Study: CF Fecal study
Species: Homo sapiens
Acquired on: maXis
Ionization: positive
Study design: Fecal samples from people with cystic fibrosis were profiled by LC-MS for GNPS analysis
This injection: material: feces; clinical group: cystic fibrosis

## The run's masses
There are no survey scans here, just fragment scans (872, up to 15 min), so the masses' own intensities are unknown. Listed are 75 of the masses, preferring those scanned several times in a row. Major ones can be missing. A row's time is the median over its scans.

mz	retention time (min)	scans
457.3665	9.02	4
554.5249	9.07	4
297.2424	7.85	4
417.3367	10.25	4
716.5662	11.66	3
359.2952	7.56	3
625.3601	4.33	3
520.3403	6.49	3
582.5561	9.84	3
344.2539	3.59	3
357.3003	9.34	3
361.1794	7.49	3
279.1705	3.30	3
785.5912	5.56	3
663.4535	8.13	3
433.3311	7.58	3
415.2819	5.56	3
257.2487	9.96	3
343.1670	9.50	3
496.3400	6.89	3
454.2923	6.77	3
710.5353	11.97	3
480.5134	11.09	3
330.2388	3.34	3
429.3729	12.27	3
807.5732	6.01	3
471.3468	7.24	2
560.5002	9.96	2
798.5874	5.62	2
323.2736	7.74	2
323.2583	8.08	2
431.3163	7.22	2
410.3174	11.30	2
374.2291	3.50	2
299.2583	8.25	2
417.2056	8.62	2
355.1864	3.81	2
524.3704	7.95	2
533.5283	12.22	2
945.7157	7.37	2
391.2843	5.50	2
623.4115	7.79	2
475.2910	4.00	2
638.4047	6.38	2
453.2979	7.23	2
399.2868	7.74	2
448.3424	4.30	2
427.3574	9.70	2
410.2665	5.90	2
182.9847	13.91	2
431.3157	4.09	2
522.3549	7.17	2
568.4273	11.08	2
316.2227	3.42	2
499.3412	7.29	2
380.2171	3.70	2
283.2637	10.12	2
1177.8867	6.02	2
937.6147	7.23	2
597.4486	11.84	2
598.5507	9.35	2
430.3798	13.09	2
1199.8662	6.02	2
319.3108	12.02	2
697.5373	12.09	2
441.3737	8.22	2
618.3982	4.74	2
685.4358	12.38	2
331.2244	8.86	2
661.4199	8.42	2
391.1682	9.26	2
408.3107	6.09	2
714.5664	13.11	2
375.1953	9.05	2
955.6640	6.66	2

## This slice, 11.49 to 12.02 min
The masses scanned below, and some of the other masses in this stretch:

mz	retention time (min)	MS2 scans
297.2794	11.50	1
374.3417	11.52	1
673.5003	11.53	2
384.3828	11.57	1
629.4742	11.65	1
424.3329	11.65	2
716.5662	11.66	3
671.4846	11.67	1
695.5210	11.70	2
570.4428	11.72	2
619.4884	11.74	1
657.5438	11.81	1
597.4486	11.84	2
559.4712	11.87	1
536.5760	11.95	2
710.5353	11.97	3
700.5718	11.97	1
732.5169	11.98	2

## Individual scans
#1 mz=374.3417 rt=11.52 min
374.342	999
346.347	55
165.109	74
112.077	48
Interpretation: Best ion formula, uncertain: C25H44NO+.

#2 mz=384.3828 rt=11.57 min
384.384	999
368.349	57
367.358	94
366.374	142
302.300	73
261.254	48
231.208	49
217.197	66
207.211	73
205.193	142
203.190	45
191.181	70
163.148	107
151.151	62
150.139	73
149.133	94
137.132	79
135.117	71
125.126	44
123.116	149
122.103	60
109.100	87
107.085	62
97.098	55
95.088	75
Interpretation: Ion formula C24H50NO2+; adduct and structure open.
Peak assignments:
  m/z 107.085 C8H11+
  m/z 109.100 C8H13+
  m/z 123.116 C9H15+
  m/z 135.117 C10H15+
  m/z 137.132 C10H17+
  m/z 149.133 C11H17+
  m/z 163.148 C12H19+
  m/z 207.211 C15H27+
  m/z 366.374 C24H48NO+ (loss of H2O)
  m/z 367.358 C24H47O2+ (loss of NH3)
  m/z 384.384 C24H50NO2+ precursor
Chance of each structure for C24H49NO2 [M+H]+:
  0.08 NAE 22:0, CCCCCCCCCCCCCCCCCCCCCC(=O)NCCO
  0.92 none of these

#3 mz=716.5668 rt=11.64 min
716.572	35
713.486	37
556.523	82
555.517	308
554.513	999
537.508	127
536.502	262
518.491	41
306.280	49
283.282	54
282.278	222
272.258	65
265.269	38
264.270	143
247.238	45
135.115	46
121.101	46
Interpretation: [M+H-H2O]+ of HexCer 34:0;O4, C40H79NO10.
Peak assignments:
  m/z 121.101 C9H13+
  m/z 272.258 C16H34NO2+
  m/z 282.278 C18H36NO+
  m/z 306.280 C20H36NO+
  m/z 518.491 C34H64NO2+
  m/z 536.502 C34H66NO3+
  m/z 554.513 C34H68NO4+
  m/z 716.572 C40H78NO9+ precursor

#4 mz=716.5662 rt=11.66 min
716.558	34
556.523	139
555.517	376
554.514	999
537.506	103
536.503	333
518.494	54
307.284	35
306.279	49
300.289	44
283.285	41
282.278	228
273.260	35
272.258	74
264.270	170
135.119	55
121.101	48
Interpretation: [M+H-H2O]+ of HexCer 34:0;O4, C40H79NO10.
Peak assignments:
  m/z 121.101 C9H13+
  m/z 264.270 C18H34N+
  m/z 272.258 C16H34NO2+
  m/z 282.278 C18H36NO+
  m/z 300.289 C18H38NO2+
  m/z 306.279 C20H36NO+
  m/z 518.494 C34H64NO2+
  m/z 536.503 C34H66NO3+
  m/z 554.514 C34H68NO4+

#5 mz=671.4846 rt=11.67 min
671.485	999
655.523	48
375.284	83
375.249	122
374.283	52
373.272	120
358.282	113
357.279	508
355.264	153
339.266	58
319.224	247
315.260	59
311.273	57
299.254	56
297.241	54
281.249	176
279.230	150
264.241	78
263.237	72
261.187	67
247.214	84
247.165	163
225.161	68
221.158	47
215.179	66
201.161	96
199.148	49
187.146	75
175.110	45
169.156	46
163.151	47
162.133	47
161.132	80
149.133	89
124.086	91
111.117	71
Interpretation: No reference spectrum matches. No confident formula. Low-mass fragments fit 161.132 C12H17+, 149.133 C11H17+, 111.117 C8H15+.

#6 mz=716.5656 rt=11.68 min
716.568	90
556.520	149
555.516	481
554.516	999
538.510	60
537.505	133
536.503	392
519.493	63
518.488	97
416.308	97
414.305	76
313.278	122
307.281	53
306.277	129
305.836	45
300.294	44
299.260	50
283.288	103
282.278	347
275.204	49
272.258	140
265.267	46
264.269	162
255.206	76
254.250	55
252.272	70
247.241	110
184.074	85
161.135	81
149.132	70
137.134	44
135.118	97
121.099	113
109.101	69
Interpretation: [M+H-H2O]+ of HexCer 34:0;O4, C40H79NO10.
Peak assignments:
  m/z 109.101 C8H13+
  m/z 149.132 C11H17+
  m/z 247.241 C18H31+
  m/z 264.269 C18H34N+
  m/z 272.258 C16H34NO2+
  m/z 282.278 C18H36NO+
  m/z 299.260 C18H35O3+
  m/z 306.277 C20H36NO+
  m/z 519.493 C38H63+
  m/z 536.503 C34H66NO3+
  m/z 554.516 C34H68NO4+
  m/z 555.516 C38H67O2+
  m/z 716.568 C40H78NO9+ precursor

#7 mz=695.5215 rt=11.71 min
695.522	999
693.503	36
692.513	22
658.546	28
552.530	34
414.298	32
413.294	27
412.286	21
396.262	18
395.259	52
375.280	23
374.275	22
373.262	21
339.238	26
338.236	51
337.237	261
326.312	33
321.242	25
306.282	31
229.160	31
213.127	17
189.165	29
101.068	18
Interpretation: Best ion formula, uncertain: C42H72NaO6+. A better scan would help confirm this.
Peak assignments:
  m/z 213.127 C15H17O+
  m/z 321.242 C20H33O3+
  m/z 337.237 C20H33O4+
  m/z 552.530 C39H68O+•
  m/z 695.522 C42H72NaO6+ precursor

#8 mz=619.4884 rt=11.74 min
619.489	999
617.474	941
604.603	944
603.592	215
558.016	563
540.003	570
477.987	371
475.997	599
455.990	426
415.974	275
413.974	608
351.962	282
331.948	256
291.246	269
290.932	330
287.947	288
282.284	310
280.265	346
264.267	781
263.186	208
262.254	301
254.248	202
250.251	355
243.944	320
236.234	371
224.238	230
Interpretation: Best ion formula, uncertain: C33H67N2O8+. A better scan would help confirm this. Some main peaks are unassigned, so the spectrum may be mixed.

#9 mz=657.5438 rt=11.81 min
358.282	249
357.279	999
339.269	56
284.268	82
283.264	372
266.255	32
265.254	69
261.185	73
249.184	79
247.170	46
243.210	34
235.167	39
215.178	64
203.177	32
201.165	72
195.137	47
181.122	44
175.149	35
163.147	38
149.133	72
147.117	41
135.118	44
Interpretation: Likely formula C42H72O5 ([M+H]+, ion C42H73O5+).
Peak assignments:
  m/z 147.117 C11H15+
  m/z 149.133 C11H17+
  m/z 181.122 C11H17O2+
  m/z 195.137 C12H19O2+
  m/z 201.165 C15H21+
  m/z 247.170 C16H23O2+
  m/z 249.184 C16H25O2+
  m/z 261.185 C17H25O2+
  m/z 265.254 C18H33O+
  m/z 283.264 C18H35O2+
  m/z 339.269 C24H35O+
  m/z 357.279 C24H37O2+

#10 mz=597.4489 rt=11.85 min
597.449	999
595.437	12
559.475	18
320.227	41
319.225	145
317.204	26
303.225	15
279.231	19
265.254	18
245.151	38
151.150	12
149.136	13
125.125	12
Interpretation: Best ion formula, uncertain: C36H62NaO5+. Another ion of the same compound would help confirm this.
Peak assignments:
  m/z 245.151 C14H22NaO2+
  m/z 265.254 C18H33O+
  m/z 597.449 C36H62NaO5+ precursor

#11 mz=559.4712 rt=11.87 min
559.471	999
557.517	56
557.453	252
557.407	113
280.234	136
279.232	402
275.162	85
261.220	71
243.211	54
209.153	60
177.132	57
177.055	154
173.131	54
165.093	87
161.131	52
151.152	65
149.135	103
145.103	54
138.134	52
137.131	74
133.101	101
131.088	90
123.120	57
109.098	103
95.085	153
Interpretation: Best ion formula, uncertain: C36H63O4+.

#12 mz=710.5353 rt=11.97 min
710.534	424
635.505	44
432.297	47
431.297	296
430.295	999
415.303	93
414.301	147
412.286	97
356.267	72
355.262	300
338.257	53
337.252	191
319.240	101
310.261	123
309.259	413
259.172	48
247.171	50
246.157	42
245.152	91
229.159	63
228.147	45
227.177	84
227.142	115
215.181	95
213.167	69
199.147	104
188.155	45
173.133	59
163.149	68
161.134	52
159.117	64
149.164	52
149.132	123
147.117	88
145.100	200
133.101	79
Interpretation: Likely formula C44H71NO6 ([M+H]+, ion C44H72NO6+).
Peak assignments:
  m/z 133.101 C10H13+
  m/z 147.117 C11H15+
  m/z 149.132 C11H17+
  m/z 159.117 C12H15+
  m/z 163.149 C12H19+
  m/z 173.133 C13H17+
  m/z 215.181 C16H23+
  m/z 227.142 C16H19O+
  m/z 229.159 C16H21O+
  m/z 309.259 C23H33+
  m/z 319.240 C24H31+
  m/z 337.252 C24H33O+
  m/z 355.262 C24H35O2+
  m/z 412.286 C26H38NO3+
  m/z 414.301 C26H40NO3+
  m/z 415.303 C23H43O6+
  m/z 430.295 C26H40NO4+
  m/z 635.505 C42H67O4+ (loss of C2H5NO2)
  m/z 710.534 C44H72NO6+ precursor
Chance of each structure for C44H71NO6 [M+H]+:
  0.16 CCCCCC=CCC=CCCCCCCCC(=O)OC1CCC2(C)C(CCC3C2CC(=O)C2(C)C(C(C)CCC(=O)NCC(=O)O)CCC32)C1 (in silico)
  0.84 none of these

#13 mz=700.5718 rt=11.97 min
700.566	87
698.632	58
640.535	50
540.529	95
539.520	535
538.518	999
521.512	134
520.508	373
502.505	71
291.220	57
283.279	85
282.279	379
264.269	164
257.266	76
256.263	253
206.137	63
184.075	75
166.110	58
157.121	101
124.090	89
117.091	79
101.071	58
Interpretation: Tentatively the lipid HexCer 34:1;O2 (C40H77NO8, [M+H]+).
Peak assignments:
  m/z 117.091 C6H13O2+
  m/z 256.263 C16H34NO+
  m/z 264.269 C18H34N+
  m/z 282.279 C18H36NO+
  m/z 520.508 C34H66NO2+
  m/z 538.518 C34H68NO3+
  m/z 539.520 C38H67O+
  m/z 700.566 C40H78NO8+ precursor

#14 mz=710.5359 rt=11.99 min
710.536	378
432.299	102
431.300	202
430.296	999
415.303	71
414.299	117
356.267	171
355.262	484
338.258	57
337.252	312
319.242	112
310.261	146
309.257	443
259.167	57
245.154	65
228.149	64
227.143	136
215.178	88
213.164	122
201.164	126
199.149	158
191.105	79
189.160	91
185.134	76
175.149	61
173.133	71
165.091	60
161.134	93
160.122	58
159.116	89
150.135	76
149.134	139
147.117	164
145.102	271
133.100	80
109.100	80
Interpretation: Likely formula C44H71NO6 ([M+H]+, ion C44H72NO6+).
Peak assignments:
  m/z 109.100 C8H13+
  m/z 133.100 C10H13+
  m/z 145.102 C11H13+
  m/z 147.117 C11H15+
  m/z 159.116 C12H15+
  m/z 165.091 C10H13O2+
  m/z 173.133 C13H17+
  m/z 199.149 C15H19+
  m/z 201.164 C15H21+
  m/z 213.164 C16H21+
  m/z 215.178 C16H23+
  m/z 227.143 C16H19O+
  m/z 245.154 C16H21O2+
  m/z 309.257 C23H33+
  m/z 319.242 C24H31+
  m/z 337.252 C24H33O+
  m/z 355.262 C24H35O2+
  m/z 414.299 C26H40NO3+
  m/z 415.303 C23H43O6+
  m/z 430.296 C26H40NO4+
  m/z 710.536 C44H72NO6+ precursor
Chance of each structure for C44H71NO6 [M+H]+:
  0.16 CCCCCC=CCC=CCCCCCCCC(=O)OC1CCC2(C)C(CCC3C2CC(=O)C2(C)C(C(C)CCC(=O)NCC(=O)O)CCC32)C1 (in silico)
  0.84 none of these

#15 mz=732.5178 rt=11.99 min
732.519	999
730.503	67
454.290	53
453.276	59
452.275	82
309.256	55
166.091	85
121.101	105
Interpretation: Appears at about the same time as scan 12, and the two masses fit one molecule, C44H71NO6, as [M+H]+ there and [M+Na]+ here. That would make the ion C44H71NNaO6+.
Peak assignments:
  m/z 121.101 C9H13+
  m/z 452.275 C26H39NNaO4+
  m/z 454.290 C26H41NNaO4+
  m/z 732.519 C44H71NNaO6+ precursor

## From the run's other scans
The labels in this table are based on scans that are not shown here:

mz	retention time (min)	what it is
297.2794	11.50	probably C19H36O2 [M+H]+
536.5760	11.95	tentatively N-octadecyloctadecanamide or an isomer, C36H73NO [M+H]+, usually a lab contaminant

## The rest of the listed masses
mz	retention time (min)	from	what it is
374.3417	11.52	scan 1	tentatively C25H44NO+
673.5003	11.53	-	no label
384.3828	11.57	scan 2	C24H50NO2+
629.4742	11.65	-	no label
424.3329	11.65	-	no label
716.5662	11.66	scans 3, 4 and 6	HexCer 34:0;O4, C40H79NO10 [M+H-H2O]+
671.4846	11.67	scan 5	no label
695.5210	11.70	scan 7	tentatively C42H72NaO6+
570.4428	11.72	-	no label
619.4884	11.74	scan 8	tentatively C33H67N2O8+ (the spectrum may be mixed)
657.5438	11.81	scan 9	probably C42H72O5 [M+H]+
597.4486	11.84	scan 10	tentatively C36H62NaO5+
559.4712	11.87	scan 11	tentatively C36H63O4+
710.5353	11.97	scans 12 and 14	probably C44H71NO6 [M+H]+
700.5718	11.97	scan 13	tentatively HexCer 34:1;O2, C40H77NO8 [M+H]+
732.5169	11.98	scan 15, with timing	probably [M+Na]+ of the molecule that gives 710.5353 (C44H71NO6)

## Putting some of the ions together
- At 11.97 min, 2 masses probably come from one molecule, C44H71NO6: 710.5353 [M+H]+ and 732.5169 [M+Na]+.